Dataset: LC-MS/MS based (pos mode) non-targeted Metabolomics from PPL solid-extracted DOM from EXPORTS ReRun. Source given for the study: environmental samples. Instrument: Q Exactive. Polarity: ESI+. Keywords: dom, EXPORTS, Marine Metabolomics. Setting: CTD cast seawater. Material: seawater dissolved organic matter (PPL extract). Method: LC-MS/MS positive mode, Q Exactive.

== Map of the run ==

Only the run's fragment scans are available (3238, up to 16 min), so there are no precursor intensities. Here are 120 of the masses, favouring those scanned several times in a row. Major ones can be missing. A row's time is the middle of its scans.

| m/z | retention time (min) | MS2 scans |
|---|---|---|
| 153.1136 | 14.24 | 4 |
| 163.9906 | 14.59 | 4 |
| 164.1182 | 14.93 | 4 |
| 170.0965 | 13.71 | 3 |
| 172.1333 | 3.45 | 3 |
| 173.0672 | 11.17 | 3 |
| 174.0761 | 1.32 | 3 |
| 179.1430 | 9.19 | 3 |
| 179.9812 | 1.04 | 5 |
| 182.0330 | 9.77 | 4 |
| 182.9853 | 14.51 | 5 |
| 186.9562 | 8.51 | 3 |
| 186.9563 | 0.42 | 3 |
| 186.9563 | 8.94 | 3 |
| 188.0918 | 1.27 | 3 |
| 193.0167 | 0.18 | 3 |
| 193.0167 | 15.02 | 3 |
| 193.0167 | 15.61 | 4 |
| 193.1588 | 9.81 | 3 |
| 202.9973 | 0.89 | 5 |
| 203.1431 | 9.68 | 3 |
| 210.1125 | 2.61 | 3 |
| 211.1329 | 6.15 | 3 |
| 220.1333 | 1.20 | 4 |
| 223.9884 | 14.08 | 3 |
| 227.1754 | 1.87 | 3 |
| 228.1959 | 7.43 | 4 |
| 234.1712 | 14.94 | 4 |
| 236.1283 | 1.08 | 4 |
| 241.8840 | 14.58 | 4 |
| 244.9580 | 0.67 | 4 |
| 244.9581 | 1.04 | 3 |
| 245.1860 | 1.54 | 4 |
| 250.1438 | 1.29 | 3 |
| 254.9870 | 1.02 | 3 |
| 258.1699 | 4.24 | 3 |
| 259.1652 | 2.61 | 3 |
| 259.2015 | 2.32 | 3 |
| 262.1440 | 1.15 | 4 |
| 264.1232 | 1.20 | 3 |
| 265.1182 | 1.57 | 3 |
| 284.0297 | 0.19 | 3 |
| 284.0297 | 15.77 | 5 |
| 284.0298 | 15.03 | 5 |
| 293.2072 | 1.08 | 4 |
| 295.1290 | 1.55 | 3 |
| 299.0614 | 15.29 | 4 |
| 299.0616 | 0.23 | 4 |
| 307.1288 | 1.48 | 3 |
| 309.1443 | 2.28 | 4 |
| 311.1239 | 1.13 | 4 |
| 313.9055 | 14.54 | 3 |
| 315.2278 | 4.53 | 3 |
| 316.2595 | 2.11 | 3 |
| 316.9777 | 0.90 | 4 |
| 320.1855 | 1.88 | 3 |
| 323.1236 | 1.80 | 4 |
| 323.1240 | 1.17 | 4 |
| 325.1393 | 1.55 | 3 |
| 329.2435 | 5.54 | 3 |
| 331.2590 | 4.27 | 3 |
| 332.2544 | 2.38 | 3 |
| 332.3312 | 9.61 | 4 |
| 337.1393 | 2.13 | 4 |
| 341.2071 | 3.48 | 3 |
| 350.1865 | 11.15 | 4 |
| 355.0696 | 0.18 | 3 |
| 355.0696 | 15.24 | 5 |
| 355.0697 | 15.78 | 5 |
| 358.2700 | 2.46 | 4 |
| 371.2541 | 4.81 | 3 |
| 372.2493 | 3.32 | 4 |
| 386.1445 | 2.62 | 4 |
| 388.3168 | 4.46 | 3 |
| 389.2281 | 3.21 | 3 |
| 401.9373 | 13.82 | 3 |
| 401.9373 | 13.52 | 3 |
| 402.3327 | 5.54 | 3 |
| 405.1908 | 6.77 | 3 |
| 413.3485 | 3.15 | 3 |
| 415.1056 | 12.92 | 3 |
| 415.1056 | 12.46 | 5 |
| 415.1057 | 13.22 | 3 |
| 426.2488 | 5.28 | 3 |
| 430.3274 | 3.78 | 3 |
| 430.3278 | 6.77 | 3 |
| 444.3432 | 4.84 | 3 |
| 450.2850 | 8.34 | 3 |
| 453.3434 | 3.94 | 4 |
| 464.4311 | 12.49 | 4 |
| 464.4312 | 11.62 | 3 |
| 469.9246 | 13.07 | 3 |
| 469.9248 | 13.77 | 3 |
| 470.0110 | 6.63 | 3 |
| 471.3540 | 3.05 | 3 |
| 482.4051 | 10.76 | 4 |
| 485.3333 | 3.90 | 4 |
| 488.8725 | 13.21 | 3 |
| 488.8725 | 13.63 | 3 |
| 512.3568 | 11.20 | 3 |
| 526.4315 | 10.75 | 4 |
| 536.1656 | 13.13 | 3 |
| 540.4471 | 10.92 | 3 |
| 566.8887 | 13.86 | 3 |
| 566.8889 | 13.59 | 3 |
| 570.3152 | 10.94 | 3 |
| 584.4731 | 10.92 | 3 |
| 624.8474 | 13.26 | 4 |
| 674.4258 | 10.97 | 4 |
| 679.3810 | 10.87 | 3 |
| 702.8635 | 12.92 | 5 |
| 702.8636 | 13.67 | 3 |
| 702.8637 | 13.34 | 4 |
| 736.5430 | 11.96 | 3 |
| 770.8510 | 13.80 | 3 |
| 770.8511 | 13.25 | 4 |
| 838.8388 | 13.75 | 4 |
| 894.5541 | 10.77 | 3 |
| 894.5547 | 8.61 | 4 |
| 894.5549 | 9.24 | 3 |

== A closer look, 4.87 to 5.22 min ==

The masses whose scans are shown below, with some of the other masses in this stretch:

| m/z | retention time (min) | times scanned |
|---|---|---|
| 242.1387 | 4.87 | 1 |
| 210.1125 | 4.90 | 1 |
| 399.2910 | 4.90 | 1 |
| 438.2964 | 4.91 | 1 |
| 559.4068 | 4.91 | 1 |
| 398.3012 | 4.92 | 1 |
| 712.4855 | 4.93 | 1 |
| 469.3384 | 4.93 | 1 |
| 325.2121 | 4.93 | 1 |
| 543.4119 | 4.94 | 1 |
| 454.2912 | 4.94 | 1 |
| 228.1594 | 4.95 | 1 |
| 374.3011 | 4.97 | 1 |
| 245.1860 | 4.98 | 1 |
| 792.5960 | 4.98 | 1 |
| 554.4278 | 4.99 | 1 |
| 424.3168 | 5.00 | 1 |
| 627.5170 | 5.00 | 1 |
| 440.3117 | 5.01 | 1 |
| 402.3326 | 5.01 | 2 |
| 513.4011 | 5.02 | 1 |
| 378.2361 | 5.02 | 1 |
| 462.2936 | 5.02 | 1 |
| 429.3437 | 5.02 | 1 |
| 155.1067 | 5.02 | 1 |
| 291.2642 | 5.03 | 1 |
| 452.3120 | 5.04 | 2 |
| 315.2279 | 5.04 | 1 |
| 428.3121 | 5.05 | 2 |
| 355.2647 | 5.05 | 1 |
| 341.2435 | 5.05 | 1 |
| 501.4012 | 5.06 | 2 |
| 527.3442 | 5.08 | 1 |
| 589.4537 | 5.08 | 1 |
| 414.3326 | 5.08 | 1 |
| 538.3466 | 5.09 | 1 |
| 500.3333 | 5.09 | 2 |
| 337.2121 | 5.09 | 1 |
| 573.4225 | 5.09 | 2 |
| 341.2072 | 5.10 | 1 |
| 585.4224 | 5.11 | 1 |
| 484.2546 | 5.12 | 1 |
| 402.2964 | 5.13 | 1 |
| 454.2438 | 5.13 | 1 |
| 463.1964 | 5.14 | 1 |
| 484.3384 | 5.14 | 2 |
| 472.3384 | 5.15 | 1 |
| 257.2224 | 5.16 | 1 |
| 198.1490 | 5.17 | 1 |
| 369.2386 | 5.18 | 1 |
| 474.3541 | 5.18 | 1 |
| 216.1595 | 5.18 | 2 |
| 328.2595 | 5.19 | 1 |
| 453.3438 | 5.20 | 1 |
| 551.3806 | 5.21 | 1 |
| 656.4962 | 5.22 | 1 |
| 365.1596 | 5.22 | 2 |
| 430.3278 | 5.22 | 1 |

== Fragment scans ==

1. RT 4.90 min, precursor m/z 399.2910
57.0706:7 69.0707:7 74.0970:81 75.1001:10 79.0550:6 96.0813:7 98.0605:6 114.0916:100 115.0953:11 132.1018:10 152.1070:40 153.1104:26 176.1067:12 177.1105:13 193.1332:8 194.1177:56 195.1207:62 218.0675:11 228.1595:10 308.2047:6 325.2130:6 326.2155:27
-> By mass alone: 152.1070 C9H14NO+, 132.1018 C6H14NO2+, 114.0916 C6H12NO+, 98.0605 C5H8NO+, 96.0813 C6H10N+, 74.0970 C4H12N+. No formula scored well. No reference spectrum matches.

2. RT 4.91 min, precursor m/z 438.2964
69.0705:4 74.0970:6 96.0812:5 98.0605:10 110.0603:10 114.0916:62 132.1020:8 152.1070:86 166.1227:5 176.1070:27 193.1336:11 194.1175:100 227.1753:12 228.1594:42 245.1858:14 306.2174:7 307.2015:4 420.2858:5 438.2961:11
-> Ion C23H40N3O5+, likely [M+H]+ of C23H39N3O5; structure open. Estimated probability 0.86.
Peak formulas, by exact mass: 438.2961 = C23H40N3O5+ (precursor); 420.2858 = C23H38N3O4+ (loss of H2O); 245.1858 = C12H25N2O3+; 228.1594 = C12H22NO3+; 227.1753 = C12H23N2O2+; 194.1175 = C11H16NO2+; 193.1336 = C11H17N2O+; 176.1070 = C11H14NO+; 166.1227 = C10H16NO+; 152.1070 = C9H14NO+; 132.1020 = C6H14NO2+; 114.0916 = C6H12NO+; 110.0603 = C6H8NO+; 98.0605 = C5H8NO+; 96.0812 = C6H10N+; 74.0970 = C4H12N+

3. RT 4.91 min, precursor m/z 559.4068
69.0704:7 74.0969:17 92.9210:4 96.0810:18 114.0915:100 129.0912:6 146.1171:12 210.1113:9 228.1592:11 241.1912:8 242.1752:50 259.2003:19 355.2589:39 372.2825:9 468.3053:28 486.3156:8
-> By mass alone: 129.0912 C7H13O2+, 114.0915 C6H12NO+, 96.0810 C6H10N+, 74.0969 C4H12N+, 69.0704 C5H9+. No formula scored well. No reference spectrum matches.

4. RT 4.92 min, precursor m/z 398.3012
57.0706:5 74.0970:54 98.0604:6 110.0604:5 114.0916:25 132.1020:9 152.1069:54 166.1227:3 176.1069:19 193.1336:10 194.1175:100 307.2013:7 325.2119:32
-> Tentative composition C21H40N3O4+. Estimated probability 0.55.
Peak formulas, by exact mass: 194.1175 = C11H16NO2+; 193.1336 = C11H17N2O+; 176.1069 = C11H14NO+; 152.1069 = C9H14NO+; 132.1020 = C6H14NO2+; 114.0916 = C6H12NO+; 110.0604 = C6H8NO+; 98.0604 = C5H8NO+; 74.0970 = C4H12N+; 57.0706 = C4H9+

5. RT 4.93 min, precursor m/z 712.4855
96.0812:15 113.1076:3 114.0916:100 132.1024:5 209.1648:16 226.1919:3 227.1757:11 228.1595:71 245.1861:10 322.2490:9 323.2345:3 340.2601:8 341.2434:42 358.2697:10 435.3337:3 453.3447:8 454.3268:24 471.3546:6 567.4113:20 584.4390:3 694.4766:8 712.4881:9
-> [M+H]+ of C36H65N5O9, probably O=C(O)CCCCCNC(=O)CCCCCNC(=O)CCCCCNC(=O)CCCCCNC(=O)CCCCCNC(=O)CCCCC(=O)O. Estimated probability 0.71.
Peak formulas, by exact mass: 712.4881 = C36H66N5O9+ (precursor); 694.4766 = C36H64N5O8+ (loss of H2O); 471.3546 = C24H47N4O5+ (*NCCCCCC(=O)NCCCCCC(=O)NCCCCCC(=O)NCCCCCC(=O)O); 341.2434 = C16H31N5O3+•; 340.2601 = C18H34N3O3+; 322.2490 = C18H32N3O2+; 245.1861 = C12H25N2O3+ (*NCCCCCC(=O)NCCCCCC(=O)O); 228.1595 = C12H22NO3+ (*CCCCCC(=O)NCCCCCC(=O)O); 227.1757 = C12H23N2O2+; 209.1648 = C12H21N2O+; 132.1024 = C6H14NO2+ (*NCCCCCC(=O)O); 114.0916 = C6H12NO+; 96.0812 = C6H10N+
Structure candidates for C36H65N5O9 [M+H]+, most likely first: O=C(O)CCCCCNC(=O)CCCCCNC(=O)CCCCCNC(=O)CCCCCNC(=O)CCCCCNC(=O)CCCCC(=O)O 71%; other 29%

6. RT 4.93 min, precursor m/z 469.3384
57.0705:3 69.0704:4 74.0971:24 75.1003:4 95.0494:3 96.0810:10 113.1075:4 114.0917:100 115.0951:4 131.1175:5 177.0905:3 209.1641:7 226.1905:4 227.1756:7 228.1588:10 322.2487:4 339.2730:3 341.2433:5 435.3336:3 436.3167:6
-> Ion C24H45N4O5+, likely [M+H]+ of C24H44N4O5; structure open. Estimated probability 0.86.
Peak formulas, by exact mass: 227.1756 = C12H23N2O2+; 131.1175 = C6H15N2O+; 114.0917 = C6H12NO+; 96.0810 = C6H10N+; 74.0971 = C4H12N+; 69.0704 = C5H9+
Structure candidates for C24H44N4O5 [M+H]+, most likely first: CC(=O)CCCC(=O)NCCCCCC(=O)NCCCCCC(=O)NCCCCCC(N)=O (in silico) 12%; other 88%

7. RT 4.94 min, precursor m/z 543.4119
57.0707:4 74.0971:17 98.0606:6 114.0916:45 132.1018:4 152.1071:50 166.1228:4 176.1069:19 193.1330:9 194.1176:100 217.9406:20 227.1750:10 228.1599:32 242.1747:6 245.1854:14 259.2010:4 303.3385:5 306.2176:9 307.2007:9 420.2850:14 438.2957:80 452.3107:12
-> By mass alone: 152.1071 C9H14NO+, 114.0916 C6H12NO+, 98.0606 C5H8NO+, 74.0971 C4H12N+. No formula scored well. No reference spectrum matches.

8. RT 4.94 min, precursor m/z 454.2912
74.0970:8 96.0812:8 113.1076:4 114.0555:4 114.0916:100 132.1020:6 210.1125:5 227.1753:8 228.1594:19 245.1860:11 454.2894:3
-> Tentative composition C23H40N3O6+. Estimated probability 0.78.
Peak formulas, by exact mass: 454.2894 = C23H40N3O6+ (precursor); 245.1860 = C12H25N2O3+; 228.1594 = C12H22NO3+; 227.1753 = C12H23N2O2+; 210.1125 = C11H16NO3+; 132.1020 = C6H14NO2+; 114.0916 = C6H12NO+; 114.0555 = C5H8NO2+; 96.0812 = C6H10N+; 74.0970 = C4H12N+

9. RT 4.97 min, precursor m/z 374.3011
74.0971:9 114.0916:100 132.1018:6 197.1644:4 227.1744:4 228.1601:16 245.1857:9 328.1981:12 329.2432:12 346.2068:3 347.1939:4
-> Losses from the precursor: C2H7N to 329.2432. By mass alone: 114.0916 C6H12NO+, 74.0971 C4H12N+. Formula candidates: C19H40N3O4+ 0.09. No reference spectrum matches.

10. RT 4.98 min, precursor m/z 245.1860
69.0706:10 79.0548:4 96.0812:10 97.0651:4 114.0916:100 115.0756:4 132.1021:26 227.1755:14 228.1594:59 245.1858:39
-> Tentatively N-(6-aminohexanoyl)-6-aminohexanoic acid, NCCCCCC(=O)NCCCCCC(=O)O or a related isomer (C12H24N2O3, [M+H]+). Estimated probability 0.53. Class: Fatty Acyls.
Peak formulas, by exact mass: 245.1858 = C12H25N2O3+ (precursor); 228.1594 = C12H22NO3+ (loss of NH3); 227.1755 = C12H23N2O2+ (loss of H2O); 132.1021 = C6H14NO2+; 114.0916 = C6H12NO+; 96.0812 = C6H10N+; 79.0548 = C6H7+; 69.0706 = C5H9+
Structure candidates for C12H24N2O3 [M+H]+, most likely first: N-(6-aminohexanoyl)-6-aminohexanoic acid, NCCCCCC(=O)NCCCCCC(=O)O 43%; other 57%

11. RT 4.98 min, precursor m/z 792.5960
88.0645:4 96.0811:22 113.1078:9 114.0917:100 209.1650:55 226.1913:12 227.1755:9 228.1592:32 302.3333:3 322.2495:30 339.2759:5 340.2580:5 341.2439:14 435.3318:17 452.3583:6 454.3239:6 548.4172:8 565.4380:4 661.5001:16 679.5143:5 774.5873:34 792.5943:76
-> Losses from the precursor: H2O to 774.5873. By mass alone: 114.0917 C6H12NO+, 113.1078 C6H13N2+, 96.0811 C6H10N+. No formula scored well. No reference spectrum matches.

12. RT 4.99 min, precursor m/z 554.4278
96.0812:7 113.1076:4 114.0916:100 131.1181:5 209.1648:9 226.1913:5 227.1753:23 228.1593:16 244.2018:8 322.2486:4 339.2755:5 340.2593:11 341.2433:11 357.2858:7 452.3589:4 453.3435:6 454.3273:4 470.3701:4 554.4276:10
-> Ion C29H56N5O5+, likely [M+H]+ of C29H55N5O5; structure open. Estimated probability 0.98.
Peak formulas, by exact mass: 554.4276 = C29H56N5O5+ (precursor); 470.3701 = C24H48N5O4+ (loss of C5H8O); 453.3435 = C24H45N4O4+; 341.2433 = C16H31N5O3+•; 339.2755 = C18H35N4O2+; 244.2018 = C12H26N3O2+; 228.1593 = C12H22NO3+; 227.1753 = C12H23N2O2+; 226.1913 = C12H24N3O+; 209.1648 = C12H21N2O+; 131.1181 = C6H15N2O+; 114.0916 = C6H12NO+; 96.0812 = C6H10N+

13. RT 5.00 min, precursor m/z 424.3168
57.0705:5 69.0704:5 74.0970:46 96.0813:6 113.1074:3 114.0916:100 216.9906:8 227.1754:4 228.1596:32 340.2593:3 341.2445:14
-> Formula candidates: C23H42N3O4+ 0.79. Top candidate: [M+H]+ of C23H41N3O4. If C23H42N3O4+: fragment formulas: 341.2445 C18H33N2O4+, 228.1596 C12H22NO3+, 114.0916 C6H12NO+, 96.0813 C6H10N+, 74.0970 C4H12N+, 69.0704 C5H9+, 57.0705 C4H9+. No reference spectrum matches.

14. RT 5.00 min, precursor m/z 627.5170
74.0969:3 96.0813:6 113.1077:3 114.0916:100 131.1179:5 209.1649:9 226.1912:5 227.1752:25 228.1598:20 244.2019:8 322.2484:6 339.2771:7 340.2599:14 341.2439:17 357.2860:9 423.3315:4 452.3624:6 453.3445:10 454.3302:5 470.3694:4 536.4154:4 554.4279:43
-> By mass alone: 114.0916 C6H12NO+, 96.0813 C6H10N+. No formula scored well. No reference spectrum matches.

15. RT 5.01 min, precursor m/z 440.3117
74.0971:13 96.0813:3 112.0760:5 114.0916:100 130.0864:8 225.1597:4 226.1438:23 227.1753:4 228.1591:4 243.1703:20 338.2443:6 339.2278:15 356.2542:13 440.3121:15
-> Ion formula C23H42N3O5+; adduct and structure open. Estimated probability 0.97.
Peak formulas, by exact mass: 440.3121 = C23H42N3O5+ (precursor); 339.2278 = C18H31N2O4+; 338.2443 = C18H32N3O3+; 243.1703 = C12H23N2O3+; 226.1438 = C12H20NO3+; 130.0864 = C6H12NO2+; 114.0916 = C6H12NO+; 112.0760 = C6H10NO+; 74.0971 = C4H12N+

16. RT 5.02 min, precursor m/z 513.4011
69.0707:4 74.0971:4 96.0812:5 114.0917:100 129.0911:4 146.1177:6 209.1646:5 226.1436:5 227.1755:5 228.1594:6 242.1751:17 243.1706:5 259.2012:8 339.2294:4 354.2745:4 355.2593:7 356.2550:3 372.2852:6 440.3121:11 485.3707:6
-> By mass alone: 146.1177 C7H16NO2+, 114.0917 C6H12NO+. Formula candidates: C27H53N4O5+ 0.14. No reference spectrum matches.

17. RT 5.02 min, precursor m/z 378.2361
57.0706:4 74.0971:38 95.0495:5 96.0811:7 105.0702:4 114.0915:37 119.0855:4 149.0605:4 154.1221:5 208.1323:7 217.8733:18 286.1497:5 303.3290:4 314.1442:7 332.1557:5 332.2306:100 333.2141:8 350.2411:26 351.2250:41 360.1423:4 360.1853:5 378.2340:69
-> Losses from the precursor: CO to 350.2411, CH2O2 to 332.2306. By mass alone: 114.0915 C6H12NO+, 96.0811 C6H10N+, 74.0971 C4H12N+. No formula scored well. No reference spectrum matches.

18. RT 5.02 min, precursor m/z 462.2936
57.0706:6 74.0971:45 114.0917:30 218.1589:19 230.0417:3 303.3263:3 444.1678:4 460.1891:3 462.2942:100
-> Ion formula C23H41N3NaO5+; adduct and structure open. This ion alone may not settle the call. Estimated probability 0.95.
Peak formulas, by exact mass: 462.2942 = C23H41N3NaO5+ (precursor); 114.0917 = C6H12NO+; 74.0971 = C4H12N+; 57.0706 = C4H9+

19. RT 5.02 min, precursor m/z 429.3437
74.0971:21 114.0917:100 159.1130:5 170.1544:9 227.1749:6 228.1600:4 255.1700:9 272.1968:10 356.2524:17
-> Tentative composition C22H45N4O4+. This ion alone may not settle the call. Estimated probability 0.69.
Peak formulas, by exact mass: 272.1968 = C13H26N3O3+; 170.1544 = C10H20NO+; 159.1130 = C7H15N2O2+; 114.0917 = C6H12NO+; 74.0971 = C4H12N+

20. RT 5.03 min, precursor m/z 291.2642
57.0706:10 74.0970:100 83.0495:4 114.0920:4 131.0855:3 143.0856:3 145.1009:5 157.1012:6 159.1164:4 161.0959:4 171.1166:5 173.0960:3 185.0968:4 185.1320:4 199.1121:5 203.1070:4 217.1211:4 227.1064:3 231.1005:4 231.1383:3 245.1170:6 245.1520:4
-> By mass alone: 74.0970 C4H12N+. Formula candidates: C15H35N2O3+ 0.15. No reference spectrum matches.

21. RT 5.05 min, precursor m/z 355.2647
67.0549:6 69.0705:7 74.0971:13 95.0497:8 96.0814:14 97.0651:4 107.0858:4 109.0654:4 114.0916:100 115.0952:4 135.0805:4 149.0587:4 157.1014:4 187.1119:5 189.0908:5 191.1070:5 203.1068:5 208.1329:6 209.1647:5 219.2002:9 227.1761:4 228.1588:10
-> By mass alone: 114.0916 C6H12NO+, 96.0814 C6H10N+, 95.0497 C6H7O+, 74.0971 C4H12N+, 69.0705 C5H9+. No formula scored well. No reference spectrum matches.

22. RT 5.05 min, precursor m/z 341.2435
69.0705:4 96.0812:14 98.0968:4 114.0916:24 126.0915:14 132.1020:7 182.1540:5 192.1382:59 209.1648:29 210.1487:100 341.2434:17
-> Ion C18H33N2O4+, likely [M+H]+ of C18H32N2O4; structure open. Estimated probability 0.75.
Peak formulas, by exact mass: 341.2434 = C18H33N2O4+ (precursor); 210.1487 = C12H20NO2+; 209.1648 = C12H21N2O+; 192.1382 = C12H18NO+; 182.1540 = C11H20NO+; 132.1020 = C6H14NO2+; 126.0915 = C7H12NO+; 114.0916 = C6H12NO+; 98.0968 = C6H12N+; 96.0812 = C6H10N+; 69.0705 = C5H9+

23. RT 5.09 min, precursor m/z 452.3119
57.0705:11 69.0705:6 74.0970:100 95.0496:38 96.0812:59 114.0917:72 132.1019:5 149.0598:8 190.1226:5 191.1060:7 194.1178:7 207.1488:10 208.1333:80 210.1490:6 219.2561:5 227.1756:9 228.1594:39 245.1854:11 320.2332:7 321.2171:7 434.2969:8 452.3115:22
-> Ion C24H42N3O5+, likely [M+H]+ of C24H41N3O5; structure open. Estimated probability 0.79.
Peak formulas, by exact mass: 452.3115 = C24H42N3O5+ (precursor); 228.1594 = C12H22NO3+; 227.1756 = C12H23N2O2+; 210.1490 = C12H20NO2+; 208.1333 = C12H18NO2+; 207.1488 = C12H19N2O+; 194.1178 = C11H16NO2+; 190.1226 = C12H16NO+; 149.0598 = C9H9O2+; 132.1019 = C6H14NO2+; 114.0917 = C6H12NO+; 96.0812 = C6H10N+; 95.0496 = C6H7O+; 74.0970 = C4H12N+; 69.0705 = C5H9+; 57.0705 = C4H9+

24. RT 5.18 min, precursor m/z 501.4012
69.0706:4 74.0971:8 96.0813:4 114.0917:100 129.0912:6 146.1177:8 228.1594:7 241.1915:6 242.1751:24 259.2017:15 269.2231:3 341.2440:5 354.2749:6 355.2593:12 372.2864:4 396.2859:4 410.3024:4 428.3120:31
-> By mass alone: 146.1177 C7H16NO2+, 129.0912 C7H13O2+, 114.0917 C6H12NO+, 74.0971 C4H12N+. Formula candidates: C26H53N4O5+ 0.40. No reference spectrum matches.

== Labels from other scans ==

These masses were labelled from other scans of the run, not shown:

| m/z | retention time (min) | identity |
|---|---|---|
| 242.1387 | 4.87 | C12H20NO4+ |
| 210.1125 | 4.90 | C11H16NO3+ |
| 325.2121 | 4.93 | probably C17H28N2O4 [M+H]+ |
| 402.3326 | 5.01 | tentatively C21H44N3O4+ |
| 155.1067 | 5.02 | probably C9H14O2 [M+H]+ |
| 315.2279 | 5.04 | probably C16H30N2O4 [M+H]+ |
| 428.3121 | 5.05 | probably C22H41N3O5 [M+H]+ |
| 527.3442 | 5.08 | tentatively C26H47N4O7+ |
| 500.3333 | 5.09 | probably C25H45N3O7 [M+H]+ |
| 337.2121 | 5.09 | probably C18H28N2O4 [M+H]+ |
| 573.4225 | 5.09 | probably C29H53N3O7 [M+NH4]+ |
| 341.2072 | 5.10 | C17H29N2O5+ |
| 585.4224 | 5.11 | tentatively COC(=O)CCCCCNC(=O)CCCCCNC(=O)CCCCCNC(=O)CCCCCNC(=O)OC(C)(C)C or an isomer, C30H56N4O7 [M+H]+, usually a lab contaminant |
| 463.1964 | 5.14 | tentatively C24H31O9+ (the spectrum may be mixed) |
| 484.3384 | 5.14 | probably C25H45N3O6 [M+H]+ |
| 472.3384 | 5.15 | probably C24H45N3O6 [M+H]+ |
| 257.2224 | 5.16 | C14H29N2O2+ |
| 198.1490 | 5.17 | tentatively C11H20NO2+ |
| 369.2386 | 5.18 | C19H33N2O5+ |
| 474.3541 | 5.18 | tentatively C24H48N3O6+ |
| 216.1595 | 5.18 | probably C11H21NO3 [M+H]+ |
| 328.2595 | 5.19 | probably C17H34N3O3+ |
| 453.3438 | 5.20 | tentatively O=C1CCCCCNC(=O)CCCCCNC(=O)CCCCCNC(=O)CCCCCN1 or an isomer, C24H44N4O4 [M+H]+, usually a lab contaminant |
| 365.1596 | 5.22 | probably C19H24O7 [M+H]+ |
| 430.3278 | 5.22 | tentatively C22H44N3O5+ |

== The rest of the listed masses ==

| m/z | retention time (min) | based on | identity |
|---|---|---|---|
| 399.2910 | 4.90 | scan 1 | unassigned |
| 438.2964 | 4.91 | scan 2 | probably C23H39N3O5 [M+H]+ |
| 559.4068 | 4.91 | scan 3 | unassigned |
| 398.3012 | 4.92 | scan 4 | tentatively C21H40N3O4+ |
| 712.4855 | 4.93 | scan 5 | likely O=C(O)CCCCCNC(=O)CCCCCNC(=O)CCCCCNC(=O)CCCCCNC(=O)CCCCCNC(=O)CCCCC(=O)O, C36H65N5O9 [M+H]+, usually a lab contaminant |
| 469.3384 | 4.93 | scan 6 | probably C24H44N4O5 [M+H]+ |
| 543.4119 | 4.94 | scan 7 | unassigned |
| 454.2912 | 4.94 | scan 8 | tentatively C23H40N3O6+ |
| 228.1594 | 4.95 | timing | probably [M+H-NH3]+ of the molecule that gives 245.1860 (tentatively N-(6-aminohexanoyl)-6-aminohexanoic acid or an isomer), usually a lab contaminant |
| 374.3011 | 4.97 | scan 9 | unassigned |
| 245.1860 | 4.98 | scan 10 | tentatively N-(6-aminohexanoyl)-6-aminohexanoic acid or an isomer, C12H24N2O3 [M+H]+, usually a lab contaminant |
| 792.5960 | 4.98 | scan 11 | unassigned |
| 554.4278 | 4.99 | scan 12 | probably C29H55N5O5 [M+H]+ |
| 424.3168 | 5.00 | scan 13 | unassigned |
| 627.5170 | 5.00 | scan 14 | unassigned |
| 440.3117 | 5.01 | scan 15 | C23H42N3O5+ |
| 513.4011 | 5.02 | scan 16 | unassigned |
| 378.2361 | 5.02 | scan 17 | unassigned |
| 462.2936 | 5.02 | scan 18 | probably C23H41N3NaO5+ |
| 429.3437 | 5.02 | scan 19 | tentatively C22H45N4O4+ |
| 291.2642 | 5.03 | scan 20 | unassigned |
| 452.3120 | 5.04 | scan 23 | probably C24H41N3O5 [M+H]+ |
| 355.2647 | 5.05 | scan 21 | unassigned |
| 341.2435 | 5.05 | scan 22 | probably C18H32N2O4 [M+H]+ |
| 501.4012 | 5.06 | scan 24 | unassigned |
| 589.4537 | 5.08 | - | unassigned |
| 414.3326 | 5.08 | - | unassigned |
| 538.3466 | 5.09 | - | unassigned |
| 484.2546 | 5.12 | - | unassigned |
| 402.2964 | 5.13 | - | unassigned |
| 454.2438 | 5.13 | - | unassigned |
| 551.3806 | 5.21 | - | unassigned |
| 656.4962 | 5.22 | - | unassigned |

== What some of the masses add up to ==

- At 4.98 min, 2 masses probably come from one molecule, tentatively N-(6-aminohexanoyl)-6-aminohexanoic acid or an isomer (C12H24N2O3), usually a lab contaminant: 245.1860 [M+H]+ and 228.1594 [M+H-NH3]+.